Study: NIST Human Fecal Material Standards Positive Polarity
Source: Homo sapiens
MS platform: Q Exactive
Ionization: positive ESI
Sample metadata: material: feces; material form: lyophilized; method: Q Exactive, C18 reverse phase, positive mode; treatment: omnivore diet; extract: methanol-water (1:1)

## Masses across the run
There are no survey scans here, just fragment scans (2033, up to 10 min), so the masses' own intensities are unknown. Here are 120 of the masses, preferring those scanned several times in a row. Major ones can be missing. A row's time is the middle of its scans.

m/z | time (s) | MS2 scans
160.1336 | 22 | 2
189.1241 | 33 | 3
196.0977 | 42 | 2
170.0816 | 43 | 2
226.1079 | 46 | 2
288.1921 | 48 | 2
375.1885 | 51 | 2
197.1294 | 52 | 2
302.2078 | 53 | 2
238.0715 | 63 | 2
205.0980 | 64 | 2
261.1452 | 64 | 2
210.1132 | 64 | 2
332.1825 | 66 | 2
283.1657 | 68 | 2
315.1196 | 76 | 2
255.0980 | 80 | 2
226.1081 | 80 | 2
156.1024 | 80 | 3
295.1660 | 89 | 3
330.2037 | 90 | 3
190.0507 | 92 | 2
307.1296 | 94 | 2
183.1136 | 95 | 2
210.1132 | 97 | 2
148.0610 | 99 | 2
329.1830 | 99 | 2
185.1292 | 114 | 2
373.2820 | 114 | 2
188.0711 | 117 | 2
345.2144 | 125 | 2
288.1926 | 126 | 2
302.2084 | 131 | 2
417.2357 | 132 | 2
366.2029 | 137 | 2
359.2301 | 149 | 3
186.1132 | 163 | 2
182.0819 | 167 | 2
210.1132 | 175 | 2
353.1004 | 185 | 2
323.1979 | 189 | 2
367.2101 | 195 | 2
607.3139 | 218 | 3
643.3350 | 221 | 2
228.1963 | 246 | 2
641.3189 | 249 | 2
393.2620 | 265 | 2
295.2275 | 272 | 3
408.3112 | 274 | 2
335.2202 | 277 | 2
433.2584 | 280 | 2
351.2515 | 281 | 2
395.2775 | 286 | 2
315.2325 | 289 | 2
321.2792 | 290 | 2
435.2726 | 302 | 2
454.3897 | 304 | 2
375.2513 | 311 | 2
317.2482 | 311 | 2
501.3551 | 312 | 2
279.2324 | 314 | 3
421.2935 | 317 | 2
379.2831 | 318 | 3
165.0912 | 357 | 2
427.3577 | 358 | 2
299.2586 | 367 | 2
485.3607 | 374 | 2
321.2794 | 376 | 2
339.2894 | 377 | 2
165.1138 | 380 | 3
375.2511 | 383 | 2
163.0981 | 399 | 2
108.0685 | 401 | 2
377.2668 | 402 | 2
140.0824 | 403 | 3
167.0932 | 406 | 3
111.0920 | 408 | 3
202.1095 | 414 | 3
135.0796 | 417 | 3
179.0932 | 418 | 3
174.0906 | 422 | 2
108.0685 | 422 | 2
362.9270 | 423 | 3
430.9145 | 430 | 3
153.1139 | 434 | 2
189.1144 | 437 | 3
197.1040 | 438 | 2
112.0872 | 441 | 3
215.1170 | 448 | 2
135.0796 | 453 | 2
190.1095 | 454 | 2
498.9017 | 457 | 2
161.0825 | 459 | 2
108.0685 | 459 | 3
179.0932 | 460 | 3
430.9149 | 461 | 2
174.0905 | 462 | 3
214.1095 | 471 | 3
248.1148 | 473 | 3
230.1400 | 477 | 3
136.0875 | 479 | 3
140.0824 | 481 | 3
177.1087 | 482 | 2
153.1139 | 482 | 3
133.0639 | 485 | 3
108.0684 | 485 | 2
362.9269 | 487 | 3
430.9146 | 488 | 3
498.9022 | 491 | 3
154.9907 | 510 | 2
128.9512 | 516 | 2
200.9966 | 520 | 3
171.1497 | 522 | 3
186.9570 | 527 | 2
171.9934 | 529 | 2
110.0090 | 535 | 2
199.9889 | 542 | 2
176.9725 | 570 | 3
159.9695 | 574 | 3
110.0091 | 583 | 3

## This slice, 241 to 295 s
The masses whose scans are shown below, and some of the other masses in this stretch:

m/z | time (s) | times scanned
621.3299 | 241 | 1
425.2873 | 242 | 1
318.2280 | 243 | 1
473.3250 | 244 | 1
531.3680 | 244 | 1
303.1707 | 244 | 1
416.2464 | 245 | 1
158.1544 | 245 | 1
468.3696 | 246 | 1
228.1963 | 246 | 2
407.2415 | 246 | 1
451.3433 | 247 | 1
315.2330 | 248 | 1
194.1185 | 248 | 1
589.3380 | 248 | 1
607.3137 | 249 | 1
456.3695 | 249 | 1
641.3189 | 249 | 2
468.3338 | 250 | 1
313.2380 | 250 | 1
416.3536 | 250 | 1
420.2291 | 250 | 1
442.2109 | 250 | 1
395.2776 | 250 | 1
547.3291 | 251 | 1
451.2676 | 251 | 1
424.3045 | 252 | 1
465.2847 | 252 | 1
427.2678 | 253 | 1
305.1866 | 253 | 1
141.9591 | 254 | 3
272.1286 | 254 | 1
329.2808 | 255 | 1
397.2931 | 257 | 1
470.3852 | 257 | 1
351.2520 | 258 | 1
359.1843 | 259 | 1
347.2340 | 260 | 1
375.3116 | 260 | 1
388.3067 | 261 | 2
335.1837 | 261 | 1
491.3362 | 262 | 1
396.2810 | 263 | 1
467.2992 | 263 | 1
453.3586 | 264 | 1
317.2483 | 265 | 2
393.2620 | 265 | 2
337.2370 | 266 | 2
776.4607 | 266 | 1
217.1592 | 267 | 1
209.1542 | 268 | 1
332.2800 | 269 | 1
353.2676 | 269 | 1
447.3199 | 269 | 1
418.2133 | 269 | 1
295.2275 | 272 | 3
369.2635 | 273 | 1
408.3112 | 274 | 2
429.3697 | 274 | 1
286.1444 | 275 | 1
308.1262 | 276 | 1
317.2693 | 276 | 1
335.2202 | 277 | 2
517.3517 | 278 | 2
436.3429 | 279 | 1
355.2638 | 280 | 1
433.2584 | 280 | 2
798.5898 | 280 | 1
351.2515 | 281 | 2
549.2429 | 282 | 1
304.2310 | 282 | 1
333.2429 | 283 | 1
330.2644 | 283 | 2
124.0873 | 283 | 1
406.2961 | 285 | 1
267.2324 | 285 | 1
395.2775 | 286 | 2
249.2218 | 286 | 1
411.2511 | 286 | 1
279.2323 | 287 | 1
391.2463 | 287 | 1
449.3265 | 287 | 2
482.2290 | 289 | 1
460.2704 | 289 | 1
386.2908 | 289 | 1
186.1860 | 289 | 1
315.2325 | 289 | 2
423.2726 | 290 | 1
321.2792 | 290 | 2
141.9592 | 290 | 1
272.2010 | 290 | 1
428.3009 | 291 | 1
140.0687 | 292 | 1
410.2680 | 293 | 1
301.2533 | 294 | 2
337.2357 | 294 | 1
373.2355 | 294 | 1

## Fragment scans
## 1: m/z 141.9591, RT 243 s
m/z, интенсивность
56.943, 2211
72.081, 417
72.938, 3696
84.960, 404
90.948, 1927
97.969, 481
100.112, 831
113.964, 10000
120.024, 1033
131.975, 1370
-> Reads as inorganic or metal-containing ion. Estimated probability 0.80.

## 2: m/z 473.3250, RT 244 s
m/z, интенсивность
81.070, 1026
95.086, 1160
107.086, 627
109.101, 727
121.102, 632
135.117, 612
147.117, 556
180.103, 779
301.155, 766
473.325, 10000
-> Fragments with one fitting formula: 147.117 C11H15+, 135.117 C10H15+, 121.102 C9H13+, 109.101 C8H13+, 107.086 C8H11+, 95.086 C7H11+, 81.070 C6H9+. No confident formula. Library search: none.

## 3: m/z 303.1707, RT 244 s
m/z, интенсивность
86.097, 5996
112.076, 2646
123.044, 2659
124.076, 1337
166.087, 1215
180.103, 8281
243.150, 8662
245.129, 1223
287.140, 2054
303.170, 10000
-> Composition C17H23N2O3+; not identified further. A better scan would help confirm this. Estimated probability 0.94.
Fragment ions:
86.097 C5H12N+
112.076 C6H10NO+ (C11H13NO2 lost)
123.044 C7H7O2+ (C10H16N2O lost)
124.076 C7H10NO+ (C10H13NO2 lost)
166.087 C9H12NO2+ (C8H11NO lost)
180.103 C10H14NO2+ (C7H9NO lost)
243.150 C15H19N2O+ (C2H4O2 lost)
245.129 C14H17N2O2+ (C3H6O lost)
287.140 C16H19N2O3+ (CH4 lost)
303.170 C17H23N2O3+ (precursor)

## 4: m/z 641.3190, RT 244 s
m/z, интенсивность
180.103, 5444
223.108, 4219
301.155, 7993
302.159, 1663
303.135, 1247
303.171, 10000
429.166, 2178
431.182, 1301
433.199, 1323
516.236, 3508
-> No confident formula. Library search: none.

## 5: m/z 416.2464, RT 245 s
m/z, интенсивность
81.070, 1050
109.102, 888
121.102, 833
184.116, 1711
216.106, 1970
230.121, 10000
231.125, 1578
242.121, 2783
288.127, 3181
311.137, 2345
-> Tentative composition C21H38NO5S+. A better scan would help confirm this. Estimated probability 0.64.
Fragment ions:
81.070 C6H9+
109.102 C8H13+
121.102 C9H13+
184.116 C10H18NS+
216.106 C10H18NO2S+
230.121 C11H20NO2S+ (C10H18O3 lost)
242.121 C12H20NO2S+ (C9H18O3 lost)
288.127 C13H22NO4S+ (C8H16O lost)

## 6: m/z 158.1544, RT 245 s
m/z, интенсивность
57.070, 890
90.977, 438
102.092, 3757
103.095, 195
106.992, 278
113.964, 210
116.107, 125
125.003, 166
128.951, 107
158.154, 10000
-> Composition C9H20NO+; not identified further. Estimated probability 1.00.
Fragment ions:
57.070 C4H9+ (C5H11NO lost)
102.092 C5H12NO+ (C4H8 lost)
158.154 C9H20NO+ (precursor)

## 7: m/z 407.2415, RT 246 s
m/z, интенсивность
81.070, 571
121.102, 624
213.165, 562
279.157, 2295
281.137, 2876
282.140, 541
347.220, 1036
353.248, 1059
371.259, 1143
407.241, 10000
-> Ion C21H36NaO6+, likely [M+Na]+ of C21H36O6; structure open. Estimated probability 0.91.
Fragment ions:
81.070 C6H9+
121.102 C9H13+
213.165 C16H21+
279.157 C14H24NaO4+ (C7H12O2 lost)
281.137 C13H22NaO5+ (C8H14O lost)
347.220 C19H32NaO4+ (C2H4O2 lost)
407.241 C21H36NaO6+ (precursor)

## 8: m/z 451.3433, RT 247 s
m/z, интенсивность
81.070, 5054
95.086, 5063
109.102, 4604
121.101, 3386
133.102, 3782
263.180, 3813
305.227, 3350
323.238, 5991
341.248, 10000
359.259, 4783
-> Ion C27H47O5+, likely [M+H]+ of C27H46O5; structure open. Another ion of the same compound would help confirm this. Estimated probability 0.80.
Fragment ions:
81.070 C6H9+
95.086 C7H11+
109.102 C8H13+
121.101 C9H13+
133.102 C10H13+

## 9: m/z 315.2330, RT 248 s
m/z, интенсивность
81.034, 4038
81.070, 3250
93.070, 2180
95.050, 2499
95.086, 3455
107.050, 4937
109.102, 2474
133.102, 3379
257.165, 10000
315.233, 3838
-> Composition C21H31O2+; not identified further. Estimated probability 0.98.
Fragment ions:
81.034 C5H5O+
81.070 C6H9+
93.070 C7H9+
95.050 C6H7O+
95.086 C7H11+
107.050 C7H7O+
109.102 C8H13+
133.102 C10H13+ (C11H18O2 lost)
315.233 C21H31O2+ (precursor)

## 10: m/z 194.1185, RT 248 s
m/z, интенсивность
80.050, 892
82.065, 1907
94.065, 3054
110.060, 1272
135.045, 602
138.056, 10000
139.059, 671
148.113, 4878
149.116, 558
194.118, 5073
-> Ion C11H16NO2+, likely [M+H]+ of C11H15NO2; structure open. Estimated probability 0.74.
Fragment ions:
80.050 C5H6N+ (C6H10O2 lost)
82.065 C5H8N+ (C6H8O2 lost)
94.065 C6H8N+ (C5H8O2 lost)
110.060 C6H8NO+ (C5H8O lost)
135.045 C8H7O2+ (C3H9N lost)
138.056 C7H8NO2+ (C4H8 lost)
148.113 C10H14N+ (CH2O2 lost)
194.118 C11H16NO2+ (precursor)

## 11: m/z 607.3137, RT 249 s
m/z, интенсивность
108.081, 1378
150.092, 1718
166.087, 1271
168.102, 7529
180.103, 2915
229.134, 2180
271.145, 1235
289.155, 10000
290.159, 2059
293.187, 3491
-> Ion C33H43N4O7+, likely [M+H]+ of C33H42N4O7; structure open. Estimated probability 0.76.
Ranked candidates for C33H42N4O7 [M+H]+:
CC=C1C(=O)NC(Cc2[nH]c(Cc3[nH]c(C=C4NC(=O)C(C)C4CC)c(C)c3CCC(=O)O)c(CCC(=O)O)c2C)C1=CO 0.09
C=CC1=C(C)C(Cc2[nH]c(Cc3[nH]c(CC4NC(=O)C(C)=C4C(C)O)c(C)c3CCC(=O)O)c(CCC(=O)O)c2C)NC1=O (in silico) 0.04
C=CC1=C(C)C(Cc2[nH]c(Cc3[nH]c(CC4NC(=O)C(C)=C4CCO)c(C)c3CCC(=O)O)c(CCC(=O)O)c2C)NC1=O (in silico) 0.03
something else 0.84
Fragment ions:
108.081 C7H10N+
150.092 C9H12NO+
166.087 C9H12NO2+
168.102 C9H14NO2+
180.103 C10H14NO2+
229.134 C14H17N2O+
271.145 C16H19N2O2+
289.155 C16H21N2O3+
293.187 C16H25N2O3+

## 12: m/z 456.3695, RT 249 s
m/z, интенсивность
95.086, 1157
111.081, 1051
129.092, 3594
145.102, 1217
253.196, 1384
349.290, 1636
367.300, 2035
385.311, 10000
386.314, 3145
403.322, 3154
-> Tentatively CC(O)C(O)CCC(C)C1CCC2C3C(O)CC4CC(O)CCC4(C)C3CC(O)C12C or a related isomer (C26H46O5, [M+NH4]+). Estimated probability 0.52. Class: Steroids and steroid derivatives.
Ranked candidates for C26H46O5 [M+NH4]+:
CC(O)C(O)CCC(C)C1CCC2C3C(O)CC4CC(O)CCC4(C)C3CC(O)C12C 0.22
CC(CCC(O)CCO)C1CCC2C3C(O)CC4CC(O)CCC4(C)C3CC(O)C12C 0.13
something else 0.65
Fragment ions:
95.086 C7H11+
111.081 C7H11O+
129.092 C7H13O2+
145.102 C11H13+
367.300 C26H39O+
385.311 C26H41O2+
403.322 C26H43O3+ (2 H2O + NH3 lost)

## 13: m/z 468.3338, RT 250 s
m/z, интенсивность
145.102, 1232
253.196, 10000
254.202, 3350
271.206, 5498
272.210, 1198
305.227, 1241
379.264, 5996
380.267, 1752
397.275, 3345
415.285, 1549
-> Ion C26H46NO6+, likely [M+NH4]+ of C26H42O6; structure open. Estimated probability 0.84.
Fragment ions:
145.102 C11H13+
253.196 C19H25+
305.227 C23H29+
379.264 C26H35O2+
397.275 C26H37O3+
415.285 C26H39O4+ (2 H2O + NH3 lost)

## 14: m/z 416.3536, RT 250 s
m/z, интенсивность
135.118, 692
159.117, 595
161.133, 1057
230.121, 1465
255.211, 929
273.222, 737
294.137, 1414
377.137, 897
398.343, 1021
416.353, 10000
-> Composition C27H46NO2+; not identified further. Estimated probability 1.00.
Fragment ions:
135.118 C10H15+
159.117 C12H15+
161.133 C12H17+
255.211 C19H27+ (C8H19NO2 lost)
273.222 C19H29O+ (C8H17NO lost)
398.343 C27H44NO+ (H2O lost)
416.353 C27H46NO2+ (precursor)

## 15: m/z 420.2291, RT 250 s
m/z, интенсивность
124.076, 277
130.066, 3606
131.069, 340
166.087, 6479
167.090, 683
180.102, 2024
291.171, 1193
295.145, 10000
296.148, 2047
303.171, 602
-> Tentative composition C25H30N3O3+. Estimated probability 0.61.
Fragment ions:
130.066 C9H8N+
166.087 C9H12NO2+
180.102 C10H14NO2+
291.171 C16H23N2O3+ (C9H7N lost)
295.145 C18H19N2O2+ (C7H11NO lost)
303.171 C17H23N2O3+ (C8H7N lost)

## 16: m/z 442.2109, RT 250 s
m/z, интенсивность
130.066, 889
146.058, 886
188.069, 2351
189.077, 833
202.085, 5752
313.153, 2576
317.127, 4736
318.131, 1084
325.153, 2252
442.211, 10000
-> Ion C25H29N3NaO3+, likely [M+Na]+ of C25H29N3O3; structure open. Estimated probability 0.76.
Fragment ions:
130.066 C9H8N+
146.058 C7H9NNaO+
188.069 C9H11NNaO2+
189.077 C9H12NNaO2+•
202.085 C10H13NNaO2+
313.153 C16H22N2NaO3+ (C9H7N lost)
317.127 C18H18N2NaO2+ (C7H11NO lost)
325.153 C17H22N2NaO3+ (C8H7N lost)
442.211 C25H29N3NaO3+ (precursor)

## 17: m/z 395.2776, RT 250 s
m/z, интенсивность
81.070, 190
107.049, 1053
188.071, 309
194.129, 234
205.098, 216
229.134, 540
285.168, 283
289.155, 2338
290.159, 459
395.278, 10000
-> Fragments with one fitting formula: 107.049 C7H7O+, 81.070 C6H9+. No confident formula. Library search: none.

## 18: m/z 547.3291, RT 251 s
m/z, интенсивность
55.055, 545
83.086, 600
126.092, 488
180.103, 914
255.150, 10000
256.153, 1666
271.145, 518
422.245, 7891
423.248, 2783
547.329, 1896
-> Ion C32H43N4O4+, likely [M+H]+ of C32H42N4O4; structure open. Estimated probability 0.77.
Fragment ions:
55.055 C4H7+
83.086 C6H11+
126.092 C7H12NO+
180.103 C10H14NO2+
255.150 C16H19N2O+
271.145 C16H19N2O2+
422.245 C25H32N3O3+ (C7H11NO lost)
547.329 C32H43N4O4+ (precursor)

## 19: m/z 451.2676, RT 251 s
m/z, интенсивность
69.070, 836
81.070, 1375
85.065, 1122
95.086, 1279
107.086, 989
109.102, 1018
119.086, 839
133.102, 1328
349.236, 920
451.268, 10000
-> Tentative composition C23H40NaO7+. Another ion of the same compound would help confirm this. Estimated probability 0.59.
Fragment ions:
69.070 C5H9+
81.070 C6H9+
85.065 C5H9O+
95.086 C7H11+
107.086 C8H11+
109.102 C8H13+
119.086 C9H11+
133.102 C10H13+
349.236 C19H34NaO4+ (C4H6O3 lost)
451.268 C23H40NaO7+ (precursor)

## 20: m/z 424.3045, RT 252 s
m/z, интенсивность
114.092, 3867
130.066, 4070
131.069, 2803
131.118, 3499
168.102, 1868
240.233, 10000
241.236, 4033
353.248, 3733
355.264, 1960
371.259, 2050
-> Fragments with one fitting formula: 131.118 C6H15N2O+, 130.066 C9H8N+, 114.092 C6H12NO+. Commonly read as 130.066 (indole methylene), though other structures fit. No confident formula. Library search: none.

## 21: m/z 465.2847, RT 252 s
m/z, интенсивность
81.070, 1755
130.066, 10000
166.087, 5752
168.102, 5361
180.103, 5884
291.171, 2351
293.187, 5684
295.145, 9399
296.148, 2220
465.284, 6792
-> Fragments with one fitting formula: 166.087 C9H12NO2+, 130.066 C9H8N+, 81.070 C6H9+. Commonly read as 130.066 (indole methylene), though other structures fit. No confident formula. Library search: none.

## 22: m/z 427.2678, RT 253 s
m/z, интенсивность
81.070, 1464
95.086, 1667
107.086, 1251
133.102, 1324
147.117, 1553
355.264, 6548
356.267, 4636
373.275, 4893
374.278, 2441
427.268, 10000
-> Tentative composition C21H40NaO7+. Another ion of the same compound would help confirm this.

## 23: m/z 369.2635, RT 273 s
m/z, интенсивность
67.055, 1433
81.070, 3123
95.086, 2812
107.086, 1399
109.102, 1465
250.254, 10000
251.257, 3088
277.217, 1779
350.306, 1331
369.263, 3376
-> Tentative composition C21H37O5+. Estimated probability 0.66.
Fragment ions:
67.055 C5H7+
81.070 C6H9+
95.086 C7H11+
107.086 C8H11+
109.102 C8H13+
277.217 C18H29O2+ (C3H8O3 lost)
369.263 C21H37O5+ (precursor)

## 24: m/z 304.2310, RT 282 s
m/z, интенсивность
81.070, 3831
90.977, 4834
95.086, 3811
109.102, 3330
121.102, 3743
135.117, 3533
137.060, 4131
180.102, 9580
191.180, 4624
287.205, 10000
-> Mass differences fit NH3 to 287.205. Fragments with one fitting formula: 95.086 C7H11+, 81.070 C6H9+. No confident formula. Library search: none.

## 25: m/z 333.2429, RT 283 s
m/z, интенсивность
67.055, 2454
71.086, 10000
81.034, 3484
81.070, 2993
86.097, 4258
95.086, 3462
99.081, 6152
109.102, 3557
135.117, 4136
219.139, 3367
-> Fragments with one fitting formula: 135.117 C10H15+, 109.102 C8H13+, 99.081 C6H11O+, 95.086 C7H11+, 86.097 C5H12N+, 81.070 C6H9+, 81.034 C5H5O+, 71.086 C5H11+, 67.055 C5H7+. Commonly read as 86.097 (leucine or isoleucine immonium), though other structures fit. No confident formula. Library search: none.

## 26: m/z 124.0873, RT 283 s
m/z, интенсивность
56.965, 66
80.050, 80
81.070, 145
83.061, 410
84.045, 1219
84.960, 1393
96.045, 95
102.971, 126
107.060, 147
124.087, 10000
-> Composition C6H10N3+; not identified further. Possibly formed in the source.

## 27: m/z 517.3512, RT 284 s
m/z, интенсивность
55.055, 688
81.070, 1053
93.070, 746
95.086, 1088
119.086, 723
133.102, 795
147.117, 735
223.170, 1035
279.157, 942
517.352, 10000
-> Tentative composition C29H50NaO6+. Estimated probability 0.55.
Fragment ions:
55.055 C4H7+
81.070 C6H9+
93.070 C7H9+
95.086 C7H11+
119.086 C9H11+
133.102 C10H13+
147.117 C11H15+
223.170 C14H23O2+
279.157 C14H24NaO4+
517.352 C29H50NaO6+ (precursor)

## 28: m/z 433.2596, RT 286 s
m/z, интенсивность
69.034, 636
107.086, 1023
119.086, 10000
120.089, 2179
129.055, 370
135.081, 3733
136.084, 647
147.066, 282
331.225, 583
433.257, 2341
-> Tentative composition C25H37O6+. The call may need more than this one scan. Estimated probability 0.55.
Ranked candidates for C25H36O6 [M+H]+:
Oleandrigenin, CC(=O)OC1CC2(O)C3CCC4CC(O)CCC4(C)C3CCC2(C)C1C1=CC(=O)OC1 0.14
something else 0.86
Fragment ions:
69.034 C4H5O+
107.086 C8H11+
119.086 C9H11+
135.081 C9H11O+
433.257 C25H37O6+ (precursor)

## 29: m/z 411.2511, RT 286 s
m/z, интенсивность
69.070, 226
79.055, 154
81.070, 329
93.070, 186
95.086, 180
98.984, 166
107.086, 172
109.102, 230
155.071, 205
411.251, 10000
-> Tentative composition C24H36NaO4+. Estimated probability 0.55.
Fragment ions:
69.070 C5H9+
79.055 C6H7+
81.070 C6H9+
93.070 C7H9+
95.086 C7H11+
107.086 C8H11+
109.102 C8H13+
155.071 C8H11O3+
411.251 C24H36NaO4+ (precursor)

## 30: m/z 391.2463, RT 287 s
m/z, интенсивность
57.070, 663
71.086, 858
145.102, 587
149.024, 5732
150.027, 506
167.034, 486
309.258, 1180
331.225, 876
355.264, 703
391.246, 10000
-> Ion C21H36NaO5+, likely [M+Na]+ of C21H36O5; structure open. Estimated probability 0.80.
Fragment ions:
57.070 C4H9+
71.086 C5H11+
145.102 C11H13+
149.024 C8H5O3+
167.034 C8H7O4+
331.225 C19H32NaO3+ (C2H4O2 lost)
391.246 C21H36NaO5+ (precursor)

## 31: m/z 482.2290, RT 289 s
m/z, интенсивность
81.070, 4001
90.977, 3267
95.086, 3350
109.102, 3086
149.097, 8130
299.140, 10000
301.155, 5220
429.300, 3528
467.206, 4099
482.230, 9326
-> Fragments with one fitting formula: 149.097 C10H13O+, 109.102 C8H13+, 95.086 C7H11+, 81.070 C6H9+. Formula candidates: C26H32N3O6+, score 0.23. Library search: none.

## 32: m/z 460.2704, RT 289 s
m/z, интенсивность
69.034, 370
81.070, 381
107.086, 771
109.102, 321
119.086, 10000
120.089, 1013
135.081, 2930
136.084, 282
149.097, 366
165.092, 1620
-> Fragments with one fitting formula: 135.081 C9H11O+, 119.086 C9H11+, 107.086 C8H11+. No confident formula. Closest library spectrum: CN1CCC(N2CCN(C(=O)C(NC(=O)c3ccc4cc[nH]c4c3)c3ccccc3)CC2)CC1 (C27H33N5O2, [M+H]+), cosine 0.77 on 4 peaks; too weak to name it.

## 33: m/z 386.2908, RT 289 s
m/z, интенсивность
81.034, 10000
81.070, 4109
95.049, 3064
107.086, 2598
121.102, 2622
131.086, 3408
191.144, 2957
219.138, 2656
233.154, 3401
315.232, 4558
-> Appears at about the same time as scan 30, and the two masses fit one molecule, C21H36O5, as [M+Na]+ there and [M+NH4]+ here. So this ion is probably C21H40NO5+.
Fragment ions:
81.034 C5H5O+
81.070 C6H9+
95.049 C6H7O+
107.086 C8H11+
121.102 C9H13+
131.086 C10H11+
191.144 C13H19O+
315.232 C21H31O2+

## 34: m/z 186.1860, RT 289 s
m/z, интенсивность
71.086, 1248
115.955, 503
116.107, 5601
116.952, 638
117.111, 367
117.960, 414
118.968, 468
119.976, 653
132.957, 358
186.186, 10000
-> Ion C11H24NO+, likely [M+H]+ of C11H23NO; structure open. Estimated probability 0.87.
Ranked candidates for C11H23NO [M+H]+:
CCC(C)CNC(=O)C(C)C(C)C (in silico) 0.08
N-[(2S)-2-methylbutyl]hexanamide, CCCCCC(=O)NCC(C)CC 0.07
3-methyl-N-(2-methylbutyl)pentanamide, CCC(C)CNC(=O)CC(C)CC 0.06
N-pentylhexanamide, CCCCCNC(=O)CCCCC 0.03
something else 0.76
Fragment ions:
71.086 C5H11+ (C6H13NO lost)
116.107 C6H14NO+ (C5H10 lost)
186.186 C11H24NO+ (precursor)

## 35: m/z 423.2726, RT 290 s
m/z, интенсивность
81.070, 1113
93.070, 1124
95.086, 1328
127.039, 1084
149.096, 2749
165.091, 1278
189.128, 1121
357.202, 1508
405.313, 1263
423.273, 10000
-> Tentative composition C22H40NaO6+. Another ion of the same compound would help confirm this. Estimated probability 0.82.
Fragment ions:
81.070 C6H9+
93.070 C7H9+
95.086 C7H11+
127.039 C6H7O3+
149.096 C10H13O+
165.091 C10H13O2+
189.128 C13H17O+
423.273 C22H40NaO6+ (precursor)

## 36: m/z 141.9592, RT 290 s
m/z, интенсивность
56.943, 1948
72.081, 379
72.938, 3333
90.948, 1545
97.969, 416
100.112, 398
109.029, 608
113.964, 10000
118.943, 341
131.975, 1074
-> Reads as inorganic or metal-containing ion. Estimated probability 0.80.

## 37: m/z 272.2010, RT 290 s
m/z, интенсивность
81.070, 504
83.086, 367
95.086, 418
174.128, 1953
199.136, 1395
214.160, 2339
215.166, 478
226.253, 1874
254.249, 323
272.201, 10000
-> Ion C18H26NO+, likely [M+H]+ of C18H25NO; structure open. Estimated probability 0.75.
Fragment ions:
81.070 C6H9+ (C12H17NO lost)
83.086 C6H11+ (C12H15NO lost)
95.086 C7H11+ (C11H15NO lost)
174.128 C12H16N+ (C6H10O lost)
199.136 C14H17N+•
214.160 C15H20N+ (C3H6O lost)
272.201 C18H26NO+ (precursor)

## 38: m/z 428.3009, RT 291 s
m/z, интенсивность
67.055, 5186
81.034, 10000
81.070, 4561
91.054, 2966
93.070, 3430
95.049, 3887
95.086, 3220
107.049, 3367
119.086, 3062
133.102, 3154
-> Ion C23H42NO6+, likely [M+NH4]+ of C23H38O6; structure open. Estimated probability 0.78.
Fragment ions:
67.055 C5H7+
81.034 C5H5O+
81.070 C6H9+
91.054 C7H7+
93.070 C7H9+
95.049 C6H7O+
95.086 C7H11+
107.049 C7H7O+
119.086 C9H11+
133.102 C10H13+

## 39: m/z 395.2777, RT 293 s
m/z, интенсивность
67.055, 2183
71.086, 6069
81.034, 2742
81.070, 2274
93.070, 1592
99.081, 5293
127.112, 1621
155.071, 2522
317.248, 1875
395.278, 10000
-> Tentative composition C21H40NaO5+. Another ion of the same compound would help confirm this. Estimated probability 0.62.
Fragment ions:
67.055 C5H7+
71.086 C5H11+
81.034 C5H5O+
81.070 C6H9+
93.070 C7H9+
99.081 C6H11O+
127.112 C8H15O+
155.071 C8H11O3+
317.248 C21H33O2+
395.278 C21H40NaO5+ (precursor)

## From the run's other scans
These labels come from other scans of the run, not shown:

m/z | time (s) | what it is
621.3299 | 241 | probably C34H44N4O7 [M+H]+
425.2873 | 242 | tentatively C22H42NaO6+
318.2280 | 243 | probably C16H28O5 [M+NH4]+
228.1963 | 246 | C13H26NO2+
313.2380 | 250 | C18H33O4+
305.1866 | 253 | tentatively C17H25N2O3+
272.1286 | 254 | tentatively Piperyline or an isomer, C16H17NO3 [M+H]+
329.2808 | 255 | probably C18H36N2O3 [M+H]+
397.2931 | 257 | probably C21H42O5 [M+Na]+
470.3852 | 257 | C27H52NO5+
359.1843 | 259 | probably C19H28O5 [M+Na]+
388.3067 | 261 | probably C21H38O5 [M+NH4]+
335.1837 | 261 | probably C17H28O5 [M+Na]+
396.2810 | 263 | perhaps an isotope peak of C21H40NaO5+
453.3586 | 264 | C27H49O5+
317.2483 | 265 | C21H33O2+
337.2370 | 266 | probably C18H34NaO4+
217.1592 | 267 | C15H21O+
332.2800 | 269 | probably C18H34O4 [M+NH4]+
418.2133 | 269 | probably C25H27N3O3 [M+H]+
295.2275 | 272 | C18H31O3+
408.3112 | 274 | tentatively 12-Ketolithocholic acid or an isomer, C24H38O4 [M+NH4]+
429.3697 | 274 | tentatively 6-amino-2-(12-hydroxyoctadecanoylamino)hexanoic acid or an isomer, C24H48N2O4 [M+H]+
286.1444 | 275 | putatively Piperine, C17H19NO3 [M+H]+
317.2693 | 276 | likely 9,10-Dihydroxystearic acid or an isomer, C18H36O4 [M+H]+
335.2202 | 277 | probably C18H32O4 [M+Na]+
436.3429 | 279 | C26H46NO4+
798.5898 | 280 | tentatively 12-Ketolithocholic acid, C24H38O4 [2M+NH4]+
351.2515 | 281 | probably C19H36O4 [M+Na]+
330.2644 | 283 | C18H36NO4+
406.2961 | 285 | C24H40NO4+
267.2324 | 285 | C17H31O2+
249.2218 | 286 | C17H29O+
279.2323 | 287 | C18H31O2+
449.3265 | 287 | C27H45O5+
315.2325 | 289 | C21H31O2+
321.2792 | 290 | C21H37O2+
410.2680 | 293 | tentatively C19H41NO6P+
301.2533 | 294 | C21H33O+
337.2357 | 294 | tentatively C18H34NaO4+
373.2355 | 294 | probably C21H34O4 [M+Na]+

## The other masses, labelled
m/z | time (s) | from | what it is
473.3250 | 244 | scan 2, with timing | probably [M+Na]+ of the molecule that gives 451.3433 (C27H46O5)
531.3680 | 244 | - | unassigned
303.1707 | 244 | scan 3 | probably C17H23N2O3+
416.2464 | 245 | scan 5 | tentatively C21H38NO5S+
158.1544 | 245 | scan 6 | C9H20NO+
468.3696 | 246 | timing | probably [M+NH4]+ of the molecule that gives 451.3433 (C27H46O5)
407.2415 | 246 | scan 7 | probably C21H36O6 [M+Na]+
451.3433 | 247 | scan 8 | probably C27H46O5 [M+H]+
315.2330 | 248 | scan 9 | C21H31O2+
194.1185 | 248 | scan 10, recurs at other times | probably C11H15NO2 [M+H]+ (perhaps background, or a peak's tail)
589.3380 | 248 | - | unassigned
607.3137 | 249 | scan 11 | probably C33H42N4O7 [M+H]+
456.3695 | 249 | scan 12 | tentatively CC(O)C(O)CCC(C)C1CCC2C3C(O)CC4CC(O)CCC4(C)C3CC(O)C12C or an isomer, C26H46O5 [M+NH4]+
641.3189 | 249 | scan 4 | unassigned
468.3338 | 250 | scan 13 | probably C26H42O6 [M+NH4]+
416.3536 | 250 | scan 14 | C27H46NO2+
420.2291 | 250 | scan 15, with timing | probably [M+H]+ of the molecule that gives 442.2109 (C25H29N3O3)
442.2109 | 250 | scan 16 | probably C25H29N3O3 [M+Na]+
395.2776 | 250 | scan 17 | unassigned
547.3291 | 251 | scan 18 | probably C32H42N4O4 [M+H]+
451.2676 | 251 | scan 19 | tentatively C23H40NaO7+
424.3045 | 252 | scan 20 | unassigned
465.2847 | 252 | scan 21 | unassigned
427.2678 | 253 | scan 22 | tentatively C21H40NaO7+
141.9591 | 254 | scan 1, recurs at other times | probably an inorganic or metal-containing ion (perhaps background, or a peak's tail)
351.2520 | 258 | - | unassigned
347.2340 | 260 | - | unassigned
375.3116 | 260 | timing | probably [M+H]+ of the molecule that gives 397.2931 (C21H42O5)
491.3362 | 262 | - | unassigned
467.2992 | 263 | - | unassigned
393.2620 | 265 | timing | probably [M+Na]+ of the molecule that gives 388.3067 (C21H38O5)
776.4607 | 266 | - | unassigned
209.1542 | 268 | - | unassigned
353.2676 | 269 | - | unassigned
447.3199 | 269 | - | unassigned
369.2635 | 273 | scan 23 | tentatively C21H37O5+
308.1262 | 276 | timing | probably [M+Na]+ of the molecule that gives 286.1444 (putatively Piperine)
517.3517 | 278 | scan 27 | tentatively C29H50NaO6+
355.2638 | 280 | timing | probably [M+H-2H2O]+ of the molecule that gives 798.5898 (tentatively 12-Ketolithocholic acid)
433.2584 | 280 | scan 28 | tentatively C25H37O6+
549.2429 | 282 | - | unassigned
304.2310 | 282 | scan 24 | unassigned
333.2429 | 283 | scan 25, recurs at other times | unassigned (perhaps background, or a peak's tail)
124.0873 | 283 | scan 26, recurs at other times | probably C6H10N3+ (perhaps background, or a peak's tail)
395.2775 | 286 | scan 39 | tentatively C21H40NaO5+
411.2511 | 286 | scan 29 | tentatively C24H36NaO4+
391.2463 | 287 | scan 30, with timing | probably [M+Na]+ of the molecule that gives 386.2908 (C21H36O5)
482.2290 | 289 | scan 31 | unassigned
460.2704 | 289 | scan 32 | unassigned
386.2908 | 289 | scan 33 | probably C21H36O5 [M+NH4]+
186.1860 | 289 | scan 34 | probably C11H23NO [M+H]+
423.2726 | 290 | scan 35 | tentatively C22H40NaO6+
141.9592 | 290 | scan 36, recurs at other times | probably an inorganic or metal-containing ion (perhaps background, or a peak's tail)
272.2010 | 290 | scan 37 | probably C18H25NO [M+H]+
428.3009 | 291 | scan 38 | probably C23H38O6 [M+NH4]+
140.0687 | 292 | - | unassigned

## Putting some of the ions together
- At 247 s, 3 masses probably come from one molecule, C27H46O5: 451.3433 [M+H]+, 473.3250 [M+Na]+ and 468.3696 [M+NH4]+.
- At 250 s, 2 masses probably come from one molecule, C25H29N3O3: 442.2109 [M+Na]+ and 420.2291 [M+H]+.
- At 257 s, 2 masses probably come from one molecule, C21H42O5: 397.2931 [M+Na]+ and 375.3116 [M+H]+.
- At 261 s, 2 masses probably come from one molecule, C21H38O5: 388.3067 [M+NH4]+ and 393.2620 [M+Na]+.
- At 275 s, 2 masses probably come from one molecule, putatively Piperine (C17H19NO3): 286.1444 [M+H]+ and 308.1262 [M+Na]+.
- At 280 s, 2 masses probably come from one molecule, tentatively 12-Ketolithocholic acid (C24H38O4): 798.5898 [2M+NH4]+ and 355.2638 [M+H-2H2O]+.
- At 289 s, 2 masses probably come from one molecule, C21H36O5: 386.2908 [M+NH4]+ and 391.2463 [M+Na]+.